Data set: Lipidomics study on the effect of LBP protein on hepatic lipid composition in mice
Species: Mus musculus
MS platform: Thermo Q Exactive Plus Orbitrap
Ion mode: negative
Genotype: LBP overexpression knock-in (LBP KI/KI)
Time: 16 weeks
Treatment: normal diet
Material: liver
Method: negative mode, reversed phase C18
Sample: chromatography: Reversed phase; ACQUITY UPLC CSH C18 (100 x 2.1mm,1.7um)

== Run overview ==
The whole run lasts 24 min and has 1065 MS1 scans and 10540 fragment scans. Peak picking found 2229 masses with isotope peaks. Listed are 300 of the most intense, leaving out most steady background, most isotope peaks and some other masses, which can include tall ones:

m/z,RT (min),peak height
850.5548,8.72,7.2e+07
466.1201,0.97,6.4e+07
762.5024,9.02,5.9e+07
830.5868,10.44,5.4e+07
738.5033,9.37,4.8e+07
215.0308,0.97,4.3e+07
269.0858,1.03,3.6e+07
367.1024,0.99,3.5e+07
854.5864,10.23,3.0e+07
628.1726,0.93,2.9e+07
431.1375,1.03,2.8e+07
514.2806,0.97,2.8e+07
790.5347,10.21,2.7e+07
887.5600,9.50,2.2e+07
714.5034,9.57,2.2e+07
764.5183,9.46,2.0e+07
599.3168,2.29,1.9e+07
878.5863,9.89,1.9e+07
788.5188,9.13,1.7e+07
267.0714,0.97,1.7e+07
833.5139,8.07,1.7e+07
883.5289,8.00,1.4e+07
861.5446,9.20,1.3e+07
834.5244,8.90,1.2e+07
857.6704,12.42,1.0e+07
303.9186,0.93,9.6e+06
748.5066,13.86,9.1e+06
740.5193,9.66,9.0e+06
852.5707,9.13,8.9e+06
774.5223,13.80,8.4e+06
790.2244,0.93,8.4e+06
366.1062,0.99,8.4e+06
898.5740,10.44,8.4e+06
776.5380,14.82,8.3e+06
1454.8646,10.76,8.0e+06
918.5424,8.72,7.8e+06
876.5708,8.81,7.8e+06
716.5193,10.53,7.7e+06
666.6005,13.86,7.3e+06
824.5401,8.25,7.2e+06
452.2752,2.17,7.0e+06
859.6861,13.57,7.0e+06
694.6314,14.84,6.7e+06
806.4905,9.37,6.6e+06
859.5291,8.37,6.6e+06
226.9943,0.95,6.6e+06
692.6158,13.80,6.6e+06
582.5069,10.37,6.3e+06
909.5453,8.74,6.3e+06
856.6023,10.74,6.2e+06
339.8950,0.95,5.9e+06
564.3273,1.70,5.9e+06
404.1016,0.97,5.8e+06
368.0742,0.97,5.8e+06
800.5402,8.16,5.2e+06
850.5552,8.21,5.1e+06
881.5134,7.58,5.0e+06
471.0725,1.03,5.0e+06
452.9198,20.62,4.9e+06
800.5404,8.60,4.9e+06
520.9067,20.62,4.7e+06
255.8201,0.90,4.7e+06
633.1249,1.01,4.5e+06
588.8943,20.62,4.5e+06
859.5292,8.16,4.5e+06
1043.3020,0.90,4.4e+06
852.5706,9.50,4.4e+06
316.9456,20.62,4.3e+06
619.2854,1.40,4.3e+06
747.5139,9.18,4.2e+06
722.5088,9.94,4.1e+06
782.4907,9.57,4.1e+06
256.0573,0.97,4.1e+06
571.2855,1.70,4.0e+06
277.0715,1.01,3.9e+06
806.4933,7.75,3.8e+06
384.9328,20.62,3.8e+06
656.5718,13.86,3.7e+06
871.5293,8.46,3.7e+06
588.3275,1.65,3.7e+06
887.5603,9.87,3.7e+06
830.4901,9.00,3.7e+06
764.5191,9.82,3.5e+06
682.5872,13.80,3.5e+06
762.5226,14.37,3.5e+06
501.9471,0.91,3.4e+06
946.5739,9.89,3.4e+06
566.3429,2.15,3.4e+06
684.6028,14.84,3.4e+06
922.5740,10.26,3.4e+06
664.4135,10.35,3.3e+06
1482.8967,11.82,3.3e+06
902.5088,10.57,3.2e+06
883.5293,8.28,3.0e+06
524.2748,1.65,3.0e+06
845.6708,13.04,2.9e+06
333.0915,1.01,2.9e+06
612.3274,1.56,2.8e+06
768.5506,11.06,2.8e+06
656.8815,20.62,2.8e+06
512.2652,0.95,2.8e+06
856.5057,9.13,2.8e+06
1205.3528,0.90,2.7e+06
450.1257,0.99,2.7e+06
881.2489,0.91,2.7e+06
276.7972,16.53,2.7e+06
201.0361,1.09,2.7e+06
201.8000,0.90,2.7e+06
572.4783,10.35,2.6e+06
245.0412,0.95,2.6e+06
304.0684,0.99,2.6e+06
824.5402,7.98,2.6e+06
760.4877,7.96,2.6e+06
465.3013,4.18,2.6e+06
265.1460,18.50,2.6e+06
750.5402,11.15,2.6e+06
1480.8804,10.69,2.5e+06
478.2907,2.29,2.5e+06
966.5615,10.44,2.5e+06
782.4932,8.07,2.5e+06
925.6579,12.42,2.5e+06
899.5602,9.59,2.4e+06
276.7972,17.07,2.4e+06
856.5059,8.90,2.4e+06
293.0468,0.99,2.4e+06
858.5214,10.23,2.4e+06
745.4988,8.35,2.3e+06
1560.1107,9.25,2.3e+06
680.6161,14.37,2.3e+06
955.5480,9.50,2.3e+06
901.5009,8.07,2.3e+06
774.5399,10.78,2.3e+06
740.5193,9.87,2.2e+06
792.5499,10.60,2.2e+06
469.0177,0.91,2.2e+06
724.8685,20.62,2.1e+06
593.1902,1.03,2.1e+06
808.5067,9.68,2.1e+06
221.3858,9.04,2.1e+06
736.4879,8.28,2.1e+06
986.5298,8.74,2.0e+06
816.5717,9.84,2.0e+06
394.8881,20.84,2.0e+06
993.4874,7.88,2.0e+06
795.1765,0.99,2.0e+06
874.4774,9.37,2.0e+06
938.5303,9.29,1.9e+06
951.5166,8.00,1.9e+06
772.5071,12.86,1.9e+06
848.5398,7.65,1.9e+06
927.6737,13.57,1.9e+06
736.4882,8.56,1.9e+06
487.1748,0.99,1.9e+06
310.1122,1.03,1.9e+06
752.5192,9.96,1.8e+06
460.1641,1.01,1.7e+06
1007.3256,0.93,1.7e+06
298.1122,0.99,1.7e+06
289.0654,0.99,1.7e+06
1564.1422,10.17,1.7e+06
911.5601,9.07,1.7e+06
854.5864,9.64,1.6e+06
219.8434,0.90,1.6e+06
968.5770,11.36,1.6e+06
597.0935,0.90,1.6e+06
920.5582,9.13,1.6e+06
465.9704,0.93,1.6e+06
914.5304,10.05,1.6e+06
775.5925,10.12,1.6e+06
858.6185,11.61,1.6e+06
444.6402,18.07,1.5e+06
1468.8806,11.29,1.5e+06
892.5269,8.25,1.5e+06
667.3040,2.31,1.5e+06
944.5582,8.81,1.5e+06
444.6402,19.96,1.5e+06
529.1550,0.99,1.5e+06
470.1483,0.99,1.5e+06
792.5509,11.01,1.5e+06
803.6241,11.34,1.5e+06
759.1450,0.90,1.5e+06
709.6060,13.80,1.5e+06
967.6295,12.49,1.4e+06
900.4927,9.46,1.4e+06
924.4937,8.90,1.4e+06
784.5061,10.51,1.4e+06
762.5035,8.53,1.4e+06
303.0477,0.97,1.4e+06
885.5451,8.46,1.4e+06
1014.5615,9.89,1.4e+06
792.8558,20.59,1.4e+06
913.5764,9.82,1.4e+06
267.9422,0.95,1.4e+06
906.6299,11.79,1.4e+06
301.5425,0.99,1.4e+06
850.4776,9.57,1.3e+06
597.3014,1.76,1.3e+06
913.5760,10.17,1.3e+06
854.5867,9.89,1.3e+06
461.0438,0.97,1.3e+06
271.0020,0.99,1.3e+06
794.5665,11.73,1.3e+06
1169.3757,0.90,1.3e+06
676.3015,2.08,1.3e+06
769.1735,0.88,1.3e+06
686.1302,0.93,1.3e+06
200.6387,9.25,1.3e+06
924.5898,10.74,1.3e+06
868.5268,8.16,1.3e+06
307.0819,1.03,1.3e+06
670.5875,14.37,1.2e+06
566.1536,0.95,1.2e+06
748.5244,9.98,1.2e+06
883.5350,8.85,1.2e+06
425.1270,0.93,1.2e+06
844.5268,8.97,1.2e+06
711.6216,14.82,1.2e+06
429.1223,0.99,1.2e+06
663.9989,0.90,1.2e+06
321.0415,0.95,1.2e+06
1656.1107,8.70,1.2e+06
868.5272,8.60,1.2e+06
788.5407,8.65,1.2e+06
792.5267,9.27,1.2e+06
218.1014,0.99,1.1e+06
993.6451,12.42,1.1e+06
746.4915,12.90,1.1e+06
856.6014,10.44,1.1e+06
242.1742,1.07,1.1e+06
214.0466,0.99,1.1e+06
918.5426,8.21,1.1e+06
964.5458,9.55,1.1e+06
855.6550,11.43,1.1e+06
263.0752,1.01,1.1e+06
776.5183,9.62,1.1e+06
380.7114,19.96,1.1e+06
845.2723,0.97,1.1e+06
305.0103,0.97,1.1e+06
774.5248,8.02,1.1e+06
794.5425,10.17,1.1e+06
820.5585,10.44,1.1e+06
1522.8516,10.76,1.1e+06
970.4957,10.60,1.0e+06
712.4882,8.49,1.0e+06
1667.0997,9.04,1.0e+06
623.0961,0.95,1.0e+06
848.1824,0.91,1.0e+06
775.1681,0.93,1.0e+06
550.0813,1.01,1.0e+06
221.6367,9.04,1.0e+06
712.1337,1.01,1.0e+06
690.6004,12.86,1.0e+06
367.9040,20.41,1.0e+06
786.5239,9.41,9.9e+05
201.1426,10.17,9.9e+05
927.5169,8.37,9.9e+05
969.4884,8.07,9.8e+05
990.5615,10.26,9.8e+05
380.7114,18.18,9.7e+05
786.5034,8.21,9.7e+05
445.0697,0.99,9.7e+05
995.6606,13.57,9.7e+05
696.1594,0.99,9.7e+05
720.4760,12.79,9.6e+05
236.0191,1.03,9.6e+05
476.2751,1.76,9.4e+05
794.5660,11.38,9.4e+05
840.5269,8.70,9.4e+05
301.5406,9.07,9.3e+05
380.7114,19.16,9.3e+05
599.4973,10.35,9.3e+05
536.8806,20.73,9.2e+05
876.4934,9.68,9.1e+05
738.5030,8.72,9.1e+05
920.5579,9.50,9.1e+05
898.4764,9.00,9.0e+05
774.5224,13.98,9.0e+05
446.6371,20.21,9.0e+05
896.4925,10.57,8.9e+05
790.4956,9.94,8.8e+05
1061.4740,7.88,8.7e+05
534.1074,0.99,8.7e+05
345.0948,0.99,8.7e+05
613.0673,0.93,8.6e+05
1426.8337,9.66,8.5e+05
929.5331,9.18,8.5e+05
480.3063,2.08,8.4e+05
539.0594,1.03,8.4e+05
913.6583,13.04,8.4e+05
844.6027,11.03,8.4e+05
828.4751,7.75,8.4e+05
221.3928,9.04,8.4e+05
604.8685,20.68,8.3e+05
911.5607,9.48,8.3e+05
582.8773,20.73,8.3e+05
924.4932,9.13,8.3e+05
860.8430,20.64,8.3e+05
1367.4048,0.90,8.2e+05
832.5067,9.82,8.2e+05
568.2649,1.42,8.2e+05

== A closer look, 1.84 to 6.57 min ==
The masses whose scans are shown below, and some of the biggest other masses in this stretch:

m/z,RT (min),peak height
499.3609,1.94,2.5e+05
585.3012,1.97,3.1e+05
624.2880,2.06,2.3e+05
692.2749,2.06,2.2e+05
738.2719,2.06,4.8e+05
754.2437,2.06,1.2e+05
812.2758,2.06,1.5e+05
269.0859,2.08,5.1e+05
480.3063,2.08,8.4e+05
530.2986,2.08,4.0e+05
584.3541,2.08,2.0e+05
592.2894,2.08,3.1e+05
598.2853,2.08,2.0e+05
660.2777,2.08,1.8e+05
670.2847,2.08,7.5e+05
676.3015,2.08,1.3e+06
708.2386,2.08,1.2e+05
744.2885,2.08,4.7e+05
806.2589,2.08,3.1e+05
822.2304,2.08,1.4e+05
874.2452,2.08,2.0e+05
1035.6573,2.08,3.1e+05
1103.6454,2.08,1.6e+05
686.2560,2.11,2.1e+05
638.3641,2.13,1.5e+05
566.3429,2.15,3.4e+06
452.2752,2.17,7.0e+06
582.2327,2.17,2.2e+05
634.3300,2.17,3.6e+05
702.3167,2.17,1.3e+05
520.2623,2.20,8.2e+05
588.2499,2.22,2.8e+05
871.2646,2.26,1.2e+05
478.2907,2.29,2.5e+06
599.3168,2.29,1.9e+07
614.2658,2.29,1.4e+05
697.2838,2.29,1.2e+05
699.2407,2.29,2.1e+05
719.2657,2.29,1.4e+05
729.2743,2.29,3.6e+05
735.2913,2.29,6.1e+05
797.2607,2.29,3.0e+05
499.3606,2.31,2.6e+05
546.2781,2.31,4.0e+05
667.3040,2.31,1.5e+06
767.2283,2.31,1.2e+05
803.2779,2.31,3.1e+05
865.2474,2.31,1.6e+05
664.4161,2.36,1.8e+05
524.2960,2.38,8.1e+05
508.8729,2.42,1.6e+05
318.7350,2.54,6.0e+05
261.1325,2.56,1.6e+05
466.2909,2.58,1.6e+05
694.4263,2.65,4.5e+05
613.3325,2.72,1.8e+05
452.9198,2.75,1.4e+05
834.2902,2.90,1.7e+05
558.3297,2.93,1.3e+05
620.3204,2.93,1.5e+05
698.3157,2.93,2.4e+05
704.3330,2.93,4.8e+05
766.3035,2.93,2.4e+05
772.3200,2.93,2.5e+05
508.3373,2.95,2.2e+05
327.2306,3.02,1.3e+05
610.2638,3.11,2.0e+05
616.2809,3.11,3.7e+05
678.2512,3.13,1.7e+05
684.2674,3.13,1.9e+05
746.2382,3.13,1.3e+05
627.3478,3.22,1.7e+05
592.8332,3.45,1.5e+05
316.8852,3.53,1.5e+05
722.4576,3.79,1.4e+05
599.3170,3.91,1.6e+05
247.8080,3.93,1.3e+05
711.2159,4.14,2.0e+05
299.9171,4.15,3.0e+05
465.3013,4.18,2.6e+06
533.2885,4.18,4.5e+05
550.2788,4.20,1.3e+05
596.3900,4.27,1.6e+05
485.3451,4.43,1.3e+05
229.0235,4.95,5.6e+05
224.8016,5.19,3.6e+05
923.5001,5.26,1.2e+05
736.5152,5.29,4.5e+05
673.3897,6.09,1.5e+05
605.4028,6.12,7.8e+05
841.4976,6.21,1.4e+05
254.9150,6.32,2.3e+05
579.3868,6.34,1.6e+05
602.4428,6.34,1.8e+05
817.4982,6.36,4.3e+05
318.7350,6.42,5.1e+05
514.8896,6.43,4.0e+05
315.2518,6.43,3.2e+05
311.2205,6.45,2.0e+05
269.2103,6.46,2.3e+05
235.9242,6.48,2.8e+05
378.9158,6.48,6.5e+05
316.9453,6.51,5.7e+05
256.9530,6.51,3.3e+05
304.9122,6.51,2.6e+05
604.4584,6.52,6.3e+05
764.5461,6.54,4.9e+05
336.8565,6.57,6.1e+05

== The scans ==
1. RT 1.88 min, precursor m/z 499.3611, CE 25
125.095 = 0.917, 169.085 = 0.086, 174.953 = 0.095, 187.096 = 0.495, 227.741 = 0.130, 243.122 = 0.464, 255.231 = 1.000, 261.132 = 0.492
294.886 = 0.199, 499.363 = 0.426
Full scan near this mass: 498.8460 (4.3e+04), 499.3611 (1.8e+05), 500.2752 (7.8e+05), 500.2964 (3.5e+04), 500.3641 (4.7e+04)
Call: Composition C28H51O7-; not identified further. Estimated probability 1.00. Class: Glycerolipids.
Assigned peaks:
  m/z 125.095 C8H13O-
  m/z 169.085 C9H13O3-
  m/z 187.096 C9H15O4-
  m/z 243.122 C12H19O5-
  m/z 255.231 C16H31O2-
  m/z 261.132 C12H21O6-
  m/z 499.363 precursor

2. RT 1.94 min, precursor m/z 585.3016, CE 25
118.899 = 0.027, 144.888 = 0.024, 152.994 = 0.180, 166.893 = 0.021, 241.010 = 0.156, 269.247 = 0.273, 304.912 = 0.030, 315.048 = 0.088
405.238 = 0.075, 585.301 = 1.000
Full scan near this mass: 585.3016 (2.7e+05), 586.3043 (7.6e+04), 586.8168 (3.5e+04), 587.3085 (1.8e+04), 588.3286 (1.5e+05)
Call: lysophosphatidylinositol; LPI 17:0; C26H51O12P; [M-H]-. The spectrum gives chain length, not branching or attachment site.
Assigned peaks:
  m/z 152.994 C3H6O5P-
  m/z 241.010 C6H10O8P-
  m/z 269.247 C17H33O2-
  m/z 405.238 C20H38O6P- loss of C6H12O6
  m/z 585.301 precursor

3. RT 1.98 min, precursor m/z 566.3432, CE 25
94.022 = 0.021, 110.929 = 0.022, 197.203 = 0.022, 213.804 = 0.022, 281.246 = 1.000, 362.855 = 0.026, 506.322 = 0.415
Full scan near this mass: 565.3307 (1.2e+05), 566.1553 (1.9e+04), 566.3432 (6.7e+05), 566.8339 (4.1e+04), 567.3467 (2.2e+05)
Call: LPC 18:1, C26H52NO7P, [M+HCOO]-; lysophosphatidylcholine by its class-specific fragments.
Assigned peaks:
  m/z 281.246 C18H33O2-
  m/z 506.322 C25H49NO7P- loss of C2H4O2

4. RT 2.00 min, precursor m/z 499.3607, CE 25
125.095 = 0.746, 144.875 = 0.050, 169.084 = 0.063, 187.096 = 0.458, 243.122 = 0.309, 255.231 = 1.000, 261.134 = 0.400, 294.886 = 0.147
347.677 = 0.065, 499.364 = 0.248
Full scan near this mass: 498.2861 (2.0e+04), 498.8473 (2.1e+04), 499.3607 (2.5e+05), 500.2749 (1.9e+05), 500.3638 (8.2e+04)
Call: Composition C28H51O7-; not identified further. Estimated probability 1.00. Class: Glycerolipids.
Assigned peaks:
  m/z 125.095 C8H13O-
  m/z 187.096 C9H15O4-
  m/z 243.122 C12H19O5-
  m/z 255.231 C16H31O2-
  m/z 499.364 precursor

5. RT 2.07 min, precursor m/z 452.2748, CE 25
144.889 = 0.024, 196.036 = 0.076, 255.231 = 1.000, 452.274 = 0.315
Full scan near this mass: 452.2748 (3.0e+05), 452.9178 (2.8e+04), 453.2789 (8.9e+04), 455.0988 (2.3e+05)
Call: [M-H]- of LPE 16:0, C21H44NO7P (rule-based lipid annotation).
Assigned peaks:
  m/z 196.036 C5H11NO5P-
  m/z 255.231 C16H31O2- loss of C5H12NO5P
  m/z 452.274 precursor

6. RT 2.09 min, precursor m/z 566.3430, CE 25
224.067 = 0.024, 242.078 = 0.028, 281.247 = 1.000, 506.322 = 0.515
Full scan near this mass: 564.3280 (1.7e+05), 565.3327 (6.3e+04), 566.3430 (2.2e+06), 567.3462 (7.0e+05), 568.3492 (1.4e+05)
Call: C27H53NO9P-; most likely C26H52NO7P as [M+HCOO]-. No structure assigned. Estimated probability 1.00. Class: Glycerophospholipids.
Assigned peaks:
  m/z 281.247 C18H33O2-
  m/z 506.322 C25H49NO7P- loss of C2H4O2

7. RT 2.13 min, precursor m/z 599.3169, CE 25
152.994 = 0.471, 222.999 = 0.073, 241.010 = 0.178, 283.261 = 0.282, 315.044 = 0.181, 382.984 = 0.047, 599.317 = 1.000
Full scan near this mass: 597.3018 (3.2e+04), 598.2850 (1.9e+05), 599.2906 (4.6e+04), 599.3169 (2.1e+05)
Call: Fragments are those of a lysophosphatidylinositol. Mass fits LPI 18:0, C27H53O12P, as [M-H]-. Branching and the place of the chain on the backbone are not determined.
Assigned peaks:
  m/z 152.994 C3H6O5P-
  m/z 222.999 C6H8O7P-
  m/z 241.010 C6H10O8P-
  m/z 283.261 C18H35O2-
  m/z 599.317 precursor

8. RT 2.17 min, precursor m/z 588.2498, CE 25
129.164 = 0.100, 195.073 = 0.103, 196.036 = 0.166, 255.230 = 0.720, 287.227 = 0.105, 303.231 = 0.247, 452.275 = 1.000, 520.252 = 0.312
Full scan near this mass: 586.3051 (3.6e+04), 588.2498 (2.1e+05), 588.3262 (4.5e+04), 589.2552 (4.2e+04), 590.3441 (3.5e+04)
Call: Formula candidates: C31H37F3N3O3S-, score 0.22.

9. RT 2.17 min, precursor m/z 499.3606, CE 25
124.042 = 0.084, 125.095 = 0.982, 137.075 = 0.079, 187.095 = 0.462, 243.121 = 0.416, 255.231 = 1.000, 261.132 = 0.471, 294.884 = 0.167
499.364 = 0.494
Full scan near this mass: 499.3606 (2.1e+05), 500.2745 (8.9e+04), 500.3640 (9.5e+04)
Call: Composition C28H51O7-; not identified further. Estimated probability 1.00. Class: Glycerolipids.
Assigned peaks:
  m/z 187.095 C9H15O4-
  m/z 243.121 C12H19O5-
  m/z 255.231 C16H31O2-
  m/z 261.132 C12H21O6-
  m/z 499.364 precursor

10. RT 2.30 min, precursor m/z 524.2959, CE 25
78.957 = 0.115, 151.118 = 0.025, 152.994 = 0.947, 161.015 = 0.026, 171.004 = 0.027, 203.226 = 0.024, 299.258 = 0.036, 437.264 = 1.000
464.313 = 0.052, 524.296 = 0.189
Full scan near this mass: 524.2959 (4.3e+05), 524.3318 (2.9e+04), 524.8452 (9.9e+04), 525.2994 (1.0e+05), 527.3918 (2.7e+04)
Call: Composition C24H47NO9P-; not identified further. Estimated probability 1.00.
Assigned peaks:
  m/z 152.994 C3H6O5P-
  m/z 437.264 C21H42O7P- loss of C3H5NO2
  m/z 524.296 precursor

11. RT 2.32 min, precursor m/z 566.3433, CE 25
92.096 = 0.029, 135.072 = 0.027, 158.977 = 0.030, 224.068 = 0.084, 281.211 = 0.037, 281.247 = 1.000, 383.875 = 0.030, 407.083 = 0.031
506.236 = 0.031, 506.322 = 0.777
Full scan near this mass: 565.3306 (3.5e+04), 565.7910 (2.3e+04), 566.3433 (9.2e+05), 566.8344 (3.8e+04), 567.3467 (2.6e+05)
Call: Lipid: LPC 18:1 (C26H52NO7P, [M+HCOO]-).
Assigned peaks:
  m/z 224.068 C7H15NO5P-
  m/z 281.247 C18H33O2-
  m/z 506.322 C25H49NO7P- loss of C2H4O2

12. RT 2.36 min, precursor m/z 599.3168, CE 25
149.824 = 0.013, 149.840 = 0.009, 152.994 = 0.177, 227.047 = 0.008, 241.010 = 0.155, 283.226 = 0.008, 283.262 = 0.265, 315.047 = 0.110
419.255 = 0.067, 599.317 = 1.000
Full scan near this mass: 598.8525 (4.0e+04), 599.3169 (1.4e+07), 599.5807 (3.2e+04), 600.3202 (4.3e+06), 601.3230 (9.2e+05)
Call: lysophosphatidylinositol; LPI 18:0; C27H53O12P; [M-H]-.
Assigned peaks:
  m/z 152.994 C3H6O5P-
  m/z 241.010 C6H10O8P-
  m/z 283.262 C18H35O2-
  m/z 315.047 C9H16O10P-
  m/z 599.317 precursor

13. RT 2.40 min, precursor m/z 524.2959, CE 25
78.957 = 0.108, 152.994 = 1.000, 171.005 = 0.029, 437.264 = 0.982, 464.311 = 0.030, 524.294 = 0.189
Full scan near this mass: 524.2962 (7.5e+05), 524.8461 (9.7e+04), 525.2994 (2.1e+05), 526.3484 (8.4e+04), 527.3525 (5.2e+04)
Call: Composition C24H47NO9P-; not identified further. Estimated probability 1.00. Class: Glycerophospholipids.
Assigned peaks:
  m/z 152.994 C3H6O5P-
  m/z 437.264 C21H42O7P- loss of C3H5NO2
  m/z 524.294 precursor

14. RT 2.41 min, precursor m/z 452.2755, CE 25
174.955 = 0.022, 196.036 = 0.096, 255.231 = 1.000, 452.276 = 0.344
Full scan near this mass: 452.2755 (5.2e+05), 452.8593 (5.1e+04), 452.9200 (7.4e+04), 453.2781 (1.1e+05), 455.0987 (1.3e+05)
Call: lysophosphatidylethanolamine; LPE 16:0; C21H44NO7P; [M-H]-.
Assigned peaks:
  m/z 196.036 C5H11NO5P-
  m/z 255.231 C16H31O2- loss of C5H12NO5P
  m/z 452.276 precursor

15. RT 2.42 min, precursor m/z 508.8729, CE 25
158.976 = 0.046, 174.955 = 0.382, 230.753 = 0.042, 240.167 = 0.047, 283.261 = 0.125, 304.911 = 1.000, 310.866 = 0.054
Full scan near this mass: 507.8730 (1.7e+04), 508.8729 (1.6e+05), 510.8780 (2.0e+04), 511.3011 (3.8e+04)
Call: Reads as inorganic or metal-containing ion. Estimated probability 0.80.

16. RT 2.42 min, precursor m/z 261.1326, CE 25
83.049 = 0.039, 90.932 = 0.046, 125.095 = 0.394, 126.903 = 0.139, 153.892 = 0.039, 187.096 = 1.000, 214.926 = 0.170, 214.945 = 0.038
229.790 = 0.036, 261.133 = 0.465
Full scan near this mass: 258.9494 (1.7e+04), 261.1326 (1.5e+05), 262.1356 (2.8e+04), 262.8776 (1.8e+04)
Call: Tentative composition C12H21O6-. A better scan would help confirm this. Estimated probability 0.73.
Assigned peaks:
  m/z 125.095 C8H13O- loss of C4H8O5
  m/z 187.096 C9H15O4- loss of C3H6O2
  m/z 261.133 precursor

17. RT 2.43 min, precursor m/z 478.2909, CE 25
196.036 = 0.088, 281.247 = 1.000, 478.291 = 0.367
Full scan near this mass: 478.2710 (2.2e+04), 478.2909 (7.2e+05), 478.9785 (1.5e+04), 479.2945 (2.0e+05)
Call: LPE 18:1, C23H46NO7P, [M-H]-; lysophosphatidylethanolamine by its class-specific fragments. The chain is known only by its carbons and double bonds.
Assigned peaks:
  m/z 196.036 C5H11NO5P-
  m/z 281.247 C18H33O2- loss of C5H12NO5P
  m/z 478.291 precursor

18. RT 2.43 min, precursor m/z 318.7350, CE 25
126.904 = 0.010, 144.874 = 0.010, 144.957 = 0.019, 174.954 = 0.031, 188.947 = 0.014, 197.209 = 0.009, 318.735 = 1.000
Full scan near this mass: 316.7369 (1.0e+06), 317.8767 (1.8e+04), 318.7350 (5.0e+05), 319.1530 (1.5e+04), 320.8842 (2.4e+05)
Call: Reads as inorganic or metal-containing ion. Estimated probability 0.80.

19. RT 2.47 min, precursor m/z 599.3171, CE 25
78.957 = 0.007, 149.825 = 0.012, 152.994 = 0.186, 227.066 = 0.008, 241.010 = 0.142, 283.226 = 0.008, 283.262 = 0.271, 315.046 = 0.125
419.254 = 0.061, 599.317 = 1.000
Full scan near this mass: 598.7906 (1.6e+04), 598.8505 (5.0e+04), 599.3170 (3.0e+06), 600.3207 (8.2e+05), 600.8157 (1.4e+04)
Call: LPI 18:0, C27H53O12P, [M-H]-; lysophosphatidylinositol by its class-specific fragments.
Assigned peaks:
  m/z 152.994 C3H6O5P-
  m/z 241.010 C6H10O8P-
  m/z 283.262 C18H35O2-
  m/z 315.046 C9H16O10P-
  m/z 419.254 C21H40O6P- loss of C6H12O6
  m/z 599.317 precursor

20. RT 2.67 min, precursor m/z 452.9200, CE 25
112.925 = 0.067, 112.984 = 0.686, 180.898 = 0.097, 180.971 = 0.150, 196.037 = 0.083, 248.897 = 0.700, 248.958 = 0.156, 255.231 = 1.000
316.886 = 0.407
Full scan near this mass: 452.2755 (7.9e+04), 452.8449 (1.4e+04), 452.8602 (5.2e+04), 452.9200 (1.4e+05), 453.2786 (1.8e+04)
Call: Reads as inorganic or metal-containing ion. Estimated probability 0.80.

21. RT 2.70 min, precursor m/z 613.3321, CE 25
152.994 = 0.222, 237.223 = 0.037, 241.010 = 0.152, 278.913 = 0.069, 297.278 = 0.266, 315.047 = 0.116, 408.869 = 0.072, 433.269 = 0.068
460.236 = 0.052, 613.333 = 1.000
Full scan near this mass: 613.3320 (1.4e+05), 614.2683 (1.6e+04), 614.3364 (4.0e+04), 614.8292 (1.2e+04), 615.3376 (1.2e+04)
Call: Fragments are those of a lysophosphatidylinositol. Mass fits LPI 19:0, C28H55O12P, as [M-H]-. Branching and the place of the chain on the backbone are not determined.
Assigned peaks:
  m/z 152.994 C3H6O5P-
  m/z 241.010 C6H10O8P-
  m/z 297.278 C19H37O2-
  m/z 433.269 C22H42O6P- loss of C6H12O6
  m/z 613.333 precursor

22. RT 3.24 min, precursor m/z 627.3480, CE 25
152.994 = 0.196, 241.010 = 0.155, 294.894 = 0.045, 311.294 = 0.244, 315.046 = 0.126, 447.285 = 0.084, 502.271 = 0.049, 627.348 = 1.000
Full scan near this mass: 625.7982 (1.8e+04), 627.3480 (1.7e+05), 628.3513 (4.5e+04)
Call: LPI 20:0, C29H57O12P, [M-H]-; lysophosphatidylinositol by its class-specific fragments.
Assigned peaks:
  m/z 152.994 C3H6O5P-
  m/z 241.010 C6H10O8P-
  m/z 311.294 C20H39O2-
  m/z 315.046 C9H16O10P-
  m/z 447.285 C23H44O6P- loss of C6H12O6
  m/z 627.348 precursor

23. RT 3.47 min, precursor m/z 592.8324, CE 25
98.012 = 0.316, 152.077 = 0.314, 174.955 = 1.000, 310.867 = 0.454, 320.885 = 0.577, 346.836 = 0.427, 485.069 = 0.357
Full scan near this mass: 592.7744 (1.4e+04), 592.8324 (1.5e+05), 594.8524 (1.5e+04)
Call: Reads as inorganic or metal-containing ion. Estimated probability 0.65.

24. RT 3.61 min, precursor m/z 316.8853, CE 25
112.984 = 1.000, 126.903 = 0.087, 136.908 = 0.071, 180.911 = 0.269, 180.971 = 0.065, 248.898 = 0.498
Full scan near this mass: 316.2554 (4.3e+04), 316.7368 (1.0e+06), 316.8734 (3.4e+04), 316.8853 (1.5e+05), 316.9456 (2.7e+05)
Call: Reads as inorganic or metal-containing ion. Estimated probability 0.80. The spectrum may be mixed.

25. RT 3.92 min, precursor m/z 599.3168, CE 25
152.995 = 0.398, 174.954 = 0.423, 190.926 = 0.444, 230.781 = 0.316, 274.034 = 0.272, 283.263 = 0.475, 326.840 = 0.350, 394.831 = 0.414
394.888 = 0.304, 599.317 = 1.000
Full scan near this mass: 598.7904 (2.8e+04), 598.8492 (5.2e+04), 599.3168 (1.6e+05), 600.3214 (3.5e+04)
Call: Tentative composition C27H52O12P-.

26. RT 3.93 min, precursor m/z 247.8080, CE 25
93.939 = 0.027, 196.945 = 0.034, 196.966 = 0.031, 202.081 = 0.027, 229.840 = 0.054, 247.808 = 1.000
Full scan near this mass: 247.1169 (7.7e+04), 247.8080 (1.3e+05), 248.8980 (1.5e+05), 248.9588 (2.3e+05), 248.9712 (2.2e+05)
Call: Reads as inorganic or metal-containing ion. Estimated probability 0.65.

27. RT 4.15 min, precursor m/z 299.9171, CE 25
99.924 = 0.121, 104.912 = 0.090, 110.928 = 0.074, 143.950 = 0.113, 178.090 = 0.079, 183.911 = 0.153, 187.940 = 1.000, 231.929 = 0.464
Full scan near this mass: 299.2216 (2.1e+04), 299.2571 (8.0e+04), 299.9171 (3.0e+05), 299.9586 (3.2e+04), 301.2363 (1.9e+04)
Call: Reads as inorganic or metal-containing ion. Estimated probability 0.80.

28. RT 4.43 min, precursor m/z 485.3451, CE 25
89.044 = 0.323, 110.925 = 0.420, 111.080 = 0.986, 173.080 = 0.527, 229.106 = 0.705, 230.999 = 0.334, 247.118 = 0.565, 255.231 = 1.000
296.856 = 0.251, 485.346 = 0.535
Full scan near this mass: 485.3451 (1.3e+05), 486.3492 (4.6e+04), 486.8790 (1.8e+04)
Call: C27H49O7-; most likely C27H50O7 as [M-H]-. No structure assigned. Estimated probability 0.96. Class: Glycerolipids.
Assigned peaks:
  m/z 111.080 C7H11O-
  m/z 173.080 C8H13O4-
  m/z 229.106 C11H17O5-
  m/z 255.231 C16H31O2-
  m/z 485.346 precursor

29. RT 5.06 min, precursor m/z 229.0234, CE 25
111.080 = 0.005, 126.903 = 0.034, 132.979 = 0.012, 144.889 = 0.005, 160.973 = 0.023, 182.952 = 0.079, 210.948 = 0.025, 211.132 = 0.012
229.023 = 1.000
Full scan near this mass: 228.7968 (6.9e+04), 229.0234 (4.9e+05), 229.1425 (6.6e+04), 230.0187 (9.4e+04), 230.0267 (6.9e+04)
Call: Reads as inorganic or metal-containing ion. Estimated probability 0.80.

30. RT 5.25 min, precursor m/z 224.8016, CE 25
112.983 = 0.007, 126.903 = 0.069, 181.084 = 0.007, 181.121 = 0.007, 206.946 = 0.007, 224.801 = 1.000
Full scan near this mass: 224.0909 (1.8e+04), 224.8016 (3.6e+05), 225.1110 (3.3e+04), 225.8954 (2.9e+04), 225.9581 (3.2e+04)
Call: Reads as inorganic or metal-containing ion. Estimated probability 0.80.

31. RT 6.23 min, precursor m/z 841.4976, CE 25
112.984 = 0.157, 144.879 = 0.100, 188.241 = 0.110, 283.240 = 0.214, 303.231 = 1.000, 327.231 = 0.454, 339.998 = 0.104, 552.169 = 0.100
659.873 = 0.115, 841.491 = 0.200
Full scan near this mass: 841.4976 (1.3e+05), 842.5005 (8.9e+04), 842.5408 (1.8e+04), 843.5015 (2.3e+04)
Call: C48H74O10P-; most likely C48H75O10P as [M-H]-. No structure assigned. Estimated probability 0.95.
Assigned peaks:
  m/z 283.240 C21H31-
  m/z 303.231 C20H31O2-
  m/z 327.231 C22H31O2-
  m/z 841.491 precursor

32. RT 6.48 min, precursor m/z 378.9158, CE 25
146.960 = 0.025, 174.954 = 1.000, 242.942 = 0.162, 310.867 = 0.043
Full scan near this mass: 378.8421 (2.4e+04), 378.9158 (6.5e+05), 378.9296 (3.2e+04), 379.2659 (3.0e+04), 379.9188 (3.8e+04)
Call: Reads as inorganic or metal-containing ion. Estimated probability 0.80.

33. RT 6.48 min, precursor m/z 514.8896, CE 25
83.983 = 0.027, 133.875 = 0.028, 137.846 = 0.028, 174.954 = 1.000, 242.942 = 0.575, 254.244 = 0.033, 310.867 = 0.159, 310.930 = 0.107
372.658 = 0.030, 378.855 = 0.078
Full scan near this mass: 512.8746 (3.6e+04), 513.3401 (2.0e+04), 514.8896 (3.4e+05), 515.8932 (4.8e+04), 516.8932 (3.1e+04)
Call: Reads as inorganic or metal-containing ion. Estimated probability 0.80.

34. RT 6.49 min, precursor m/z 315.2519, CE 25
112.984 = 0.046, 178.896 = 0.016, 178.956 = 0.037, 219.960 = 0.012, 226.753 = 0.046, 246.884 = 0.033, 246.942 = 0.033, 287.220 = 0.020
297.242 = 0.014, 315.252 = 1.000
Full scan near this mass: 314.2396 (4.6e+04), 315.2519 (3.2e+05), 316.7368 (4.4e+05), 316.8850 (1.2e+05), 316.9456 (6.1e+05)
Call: Tentative composition C18H35O4-. Another ion of the same compound would help confirm this.

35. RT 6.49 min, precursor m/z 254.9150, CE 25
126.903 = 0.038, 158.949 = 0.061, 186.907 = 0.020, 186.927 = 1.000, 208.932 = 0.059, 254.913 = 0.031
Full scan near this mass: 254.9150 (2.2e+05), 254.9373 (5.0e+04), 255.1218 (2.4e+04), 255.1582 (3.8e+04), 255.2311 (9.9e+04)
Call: Reads as inorganic or metal-containing ion. Estimated probability 0.80. The spectrum may be mixed.

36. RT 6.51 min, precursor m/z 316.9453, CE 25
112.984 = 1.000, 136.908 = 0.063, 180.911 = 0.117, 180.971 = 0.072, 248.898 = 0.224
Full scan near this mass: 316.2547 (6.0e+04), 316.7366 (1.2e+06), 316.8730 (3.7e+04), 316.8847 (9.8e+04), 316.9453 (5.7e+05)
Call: Reads as inorganic or metal-containing ion. Estimated probability 0.80. The spectrum may be mixed.

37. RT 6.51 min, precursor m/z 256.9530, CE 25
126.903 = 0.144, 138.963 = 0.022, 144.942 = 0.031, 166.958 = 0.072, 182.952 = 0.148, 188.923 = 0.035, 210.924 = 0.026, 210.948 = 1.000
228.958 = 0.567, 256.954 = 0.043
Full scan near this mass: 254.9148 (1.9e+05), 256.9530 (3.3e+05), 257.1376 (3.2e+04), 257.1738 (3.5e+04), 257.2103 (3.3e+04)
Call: Reads as inorganic or metal-containing ion. Estimated probability 0.80.

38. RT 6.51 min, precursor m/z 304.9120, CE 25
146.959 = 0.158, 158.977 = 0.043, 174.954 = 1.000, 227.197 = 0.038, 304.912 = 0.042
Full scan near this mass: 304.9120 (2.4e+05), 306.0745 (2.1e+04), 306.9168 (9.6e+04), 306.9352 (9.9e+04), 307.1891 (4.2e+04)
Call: Reads as inorganic or metal-containing ion. A better scan would help confirm this. Estimated probability 0.78.

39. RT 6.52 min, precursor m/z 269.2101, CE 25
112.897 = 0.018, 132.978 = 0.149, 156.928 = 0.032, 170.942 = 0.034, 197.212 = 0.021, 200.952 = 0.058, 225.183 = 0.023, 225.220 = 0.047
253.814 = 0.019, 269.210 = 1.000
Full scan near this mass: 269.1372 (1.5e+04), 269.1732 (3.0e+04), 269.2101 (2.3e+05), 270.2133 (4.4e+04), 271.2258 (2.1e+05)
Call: Tentative composition C16H29O3-. A better scan would help confirm this.

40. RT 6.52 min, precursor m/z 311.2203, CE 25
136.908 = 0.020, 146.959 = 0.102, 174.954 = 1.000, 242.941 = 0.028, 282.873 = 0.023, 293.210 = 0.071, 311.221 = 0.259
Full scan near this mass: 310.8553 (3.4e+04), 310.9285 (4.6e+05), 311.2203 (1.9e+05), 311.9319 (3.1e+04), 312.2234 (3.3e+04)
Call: Tentative composition C18H31O4-. Much of the strong signal is not assigned to this ion. The spectrum may be mixed.

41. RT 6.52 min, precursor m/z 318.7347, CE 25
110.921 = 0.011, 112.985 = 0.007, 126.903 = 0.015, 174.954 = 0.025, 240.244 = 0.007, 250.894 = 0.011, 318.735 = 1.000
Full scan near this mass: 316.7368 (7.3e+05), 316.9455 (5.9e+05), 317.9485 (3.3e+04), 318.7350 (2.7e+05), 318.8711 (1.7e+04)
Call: Reads as inorganic or metal-containing ion. A better scan would help confirm this. Estimated probability 0.78.

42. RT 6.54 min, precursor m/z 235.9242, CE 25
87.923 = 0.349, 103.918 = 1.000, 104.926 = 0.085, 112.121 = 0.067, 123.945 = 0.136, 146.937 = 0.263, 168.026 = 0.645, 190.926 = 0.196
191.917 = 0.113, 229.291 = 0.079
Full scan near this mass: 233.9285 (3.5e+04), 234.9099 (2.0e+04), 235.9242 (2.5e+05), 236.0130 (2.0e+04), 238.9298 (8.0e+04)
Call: Reads as inorganic or metal-containing ion. Estimated probability 0.80.

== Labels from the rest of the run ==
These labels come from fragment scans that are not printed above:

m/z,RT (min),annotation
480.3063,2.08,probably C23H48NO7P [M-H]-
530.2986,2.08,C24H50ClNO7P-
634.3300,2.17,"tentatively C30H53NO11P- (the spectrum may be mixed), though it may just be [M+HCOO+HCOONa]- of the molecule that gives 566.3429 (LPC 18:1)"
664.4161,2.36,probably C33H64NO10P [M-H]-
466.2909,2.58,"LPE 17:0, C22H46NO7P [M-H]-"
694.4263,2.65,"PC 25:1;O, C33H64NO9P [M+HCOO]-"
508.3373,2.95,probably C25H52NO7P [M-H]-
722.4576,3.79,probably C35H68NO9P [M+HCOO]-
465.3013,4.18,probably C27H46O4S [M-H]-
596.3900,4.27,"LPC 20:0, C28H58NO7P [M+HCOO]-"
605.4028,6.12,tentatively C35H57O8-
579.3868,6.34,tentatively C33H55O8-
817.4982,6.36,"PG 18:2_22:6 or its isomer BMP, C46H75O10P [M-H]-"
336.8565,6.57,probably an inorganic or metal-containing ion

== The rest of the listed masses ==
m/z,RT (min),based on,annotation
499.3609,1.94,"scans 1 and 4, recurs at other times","C28H51O7- (perhaps background, or a peak's tail)"
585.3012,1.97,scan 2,"LPI 17:0, C26H51O12P [M-H]-"
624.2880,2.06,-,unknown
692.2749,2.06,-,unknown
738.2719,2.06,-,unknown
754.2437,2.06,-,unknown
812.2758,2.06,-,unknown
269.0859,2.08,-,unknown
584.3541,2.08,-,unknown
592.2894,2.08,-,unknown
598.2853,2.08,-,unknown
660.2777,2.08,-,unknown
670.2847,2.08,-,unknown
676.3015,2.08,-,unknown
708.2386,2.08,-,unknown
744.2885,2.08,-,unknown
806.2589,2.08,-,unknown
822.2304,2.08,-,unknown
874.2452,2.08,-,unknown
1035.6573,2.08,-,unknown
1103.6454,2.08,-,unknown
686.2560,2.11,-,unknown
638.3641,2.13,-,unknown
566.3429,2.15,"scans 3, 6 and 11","LPC 18:1, C26H52NO7P [M+HCOO]-"
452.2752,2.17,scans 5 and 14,"LPE 16:0, C21H44NO7P [M-H]-"
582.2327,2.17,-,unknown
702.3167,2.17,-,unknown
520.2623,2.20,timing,probably [M-H+HCOONa]- of the molecule that gives 452.2752 (LPE 16:0)
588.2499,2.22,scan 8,unknown
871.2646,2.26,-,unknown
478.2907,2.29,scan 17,"LPE 18:1, C23H46NO7P [M-H]-"
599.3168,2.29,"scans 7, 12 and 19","LPI 18:0, C27H53O12P [M-H]-"
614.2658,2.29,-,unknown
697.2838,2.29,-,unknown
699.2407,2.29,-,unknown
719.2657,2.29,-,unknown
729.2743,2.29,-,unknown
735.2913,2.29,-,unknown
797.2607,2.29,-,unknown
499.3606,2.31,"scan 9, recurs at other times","C28H51O7- (perhaps background, or a peak's tail)"
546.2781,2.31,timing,probably [M-H+HCOONa]- of the molecule that gives 478.2907 (LPE 18:1)
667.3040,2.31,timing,probably [M-H+HCOONa]- of the molecule that gives 599.3168 (LPI 18:0)
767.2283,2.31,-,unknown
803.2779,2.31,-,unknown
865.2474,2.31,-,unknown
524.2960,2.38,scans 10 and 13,C24H47NO9P-
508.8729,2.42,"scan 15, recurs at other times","probably an inorganic or metal-containing ion (perhaps background, or a peak's tail)"
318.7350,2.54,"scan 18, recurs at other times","probably an inorganic or metal-containing ion (perhaps background, or a peak's tail)"
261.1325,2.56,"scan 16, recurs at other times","tentatively C12H21O6- (perhaps background, or a peak's tail)"
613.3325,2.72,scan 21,"LPI 19:0, C28H55O12P [M-H]-"
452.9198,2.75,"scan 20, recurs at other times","probably an inorganic or metal-containing ion (perhaps background, or a peak's tail)"
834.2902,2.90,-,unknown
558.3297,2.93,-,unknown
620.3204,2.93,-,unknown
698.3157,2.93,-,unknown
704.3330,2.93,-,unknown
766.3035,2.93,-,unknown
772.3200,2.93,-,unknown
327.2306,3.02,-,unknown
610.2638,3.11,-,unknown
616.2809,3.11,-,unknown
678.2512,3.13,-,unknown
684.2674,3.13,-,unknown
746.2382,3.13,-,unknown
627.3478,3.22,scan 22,"LPI 20:0, C29H57O12P [M-H]-"
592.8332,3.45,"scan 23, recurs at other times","probably an inorganic or metal-containing ion (perhaps background, or a peak's tail)"
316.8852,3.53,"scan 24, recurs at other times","probably an inorganic or metal-containing ion (perhaps background, or a peak's tail)"
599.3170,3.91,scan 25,tentatively C27H52O12P-
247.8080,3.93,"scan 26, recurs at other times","probably an inorganic or metal-containing ion (perhaps background, or a peak's tail)"
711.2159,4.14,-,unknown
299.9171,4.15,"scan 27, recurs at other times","probably an inorganic or metal-containing ion (perhaps background, or a peak's tail)"
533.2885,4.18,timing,probably [M-H+HCOONa]- of the molecule that gives 465.3013 (C27H46O4S)
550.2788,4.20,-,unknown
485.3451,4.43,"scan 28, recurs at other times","probably C27H50O7 [M-H]- (perhaps background, or a peak's tail)"
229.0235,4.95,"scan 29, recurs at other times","probably an inorganic or metal-containing ion (perhaps background, or a peak's tail)"
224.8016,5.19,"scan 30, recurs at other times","probably an inorganic or metal-containing ion (perhaps background, or a peak's tail)"
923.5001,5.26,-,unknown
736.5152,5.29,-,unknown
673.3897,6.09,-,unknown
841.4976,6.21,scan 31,probably C48H75O10P [M-H]-
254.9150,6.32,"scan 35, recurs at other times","probably an inorganic or metal-containing ion (perhaps background, or a peak's tail)"
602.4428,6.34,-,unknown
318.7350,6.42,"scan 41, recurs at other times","probably an inorganic or metal-containing ion (perhaps background, or a peak's tail)"
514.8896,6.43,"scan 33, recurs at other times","probably an inorganic or metal-containing ion (perhaps background, or a peak's tail)"
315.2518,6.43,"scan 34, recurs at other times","tentatively C18H35O4- (perhaps background, or a peak's tail)"
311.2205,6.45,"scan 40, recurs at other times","tentatively C18H31O4- (the spectrum may be mixed) (perhaps background, or a peak's tail)"
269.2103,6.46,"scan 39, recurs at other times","tentatively C16H29O3- (perhaps background, or a peak's tail)"
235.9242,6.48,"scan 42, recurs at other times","probably an inorganic or metal-containing ion (perhaps background, or a peak's tail)"
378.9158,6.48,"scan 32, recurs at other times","probably an inorganic or metal-containing ion (perhaps background, or a peak's tail)"
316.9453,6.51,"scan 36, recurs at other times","probably an inorganic or metal-containing ion (perhaps background, or a peak's tail)"
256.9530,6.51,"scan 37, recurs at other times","probably an inorganic or metal-containing ion (perhaps background, or a peak's tail)"
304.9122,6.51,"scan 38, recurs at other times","probably an inorganic or metal-containing ion (perhaps background, or a peak's tail)"
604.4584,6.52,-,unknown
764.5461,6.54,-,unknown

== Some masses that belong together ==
- At 2.17 min, 2 masses probably come from one molecule, LPE 16:0 (C21H44NO7P): 452.2752 [M-H]- and 520.2623 [M-H+HCOONa]-.
- At 2.29 min, 2 masses probably come from one molecule, LPI 18:0 (C27H53O12P): 599.3168 [M-H]- and 667.3040 [M-H+HCOONa]-.
- At 2.29 min, 2 masses probably come from one molecule, LPE 18:1 (C23H46NO7P): 478.2907 [M-H]- and 546.2781 [M-H+HCOONa]-.
- At 4.18 min, 2 masses probably come from one molecule, C27H46O4S: 465.3013 [M-H]- and 533.2885 [M-H+HCOONa]-.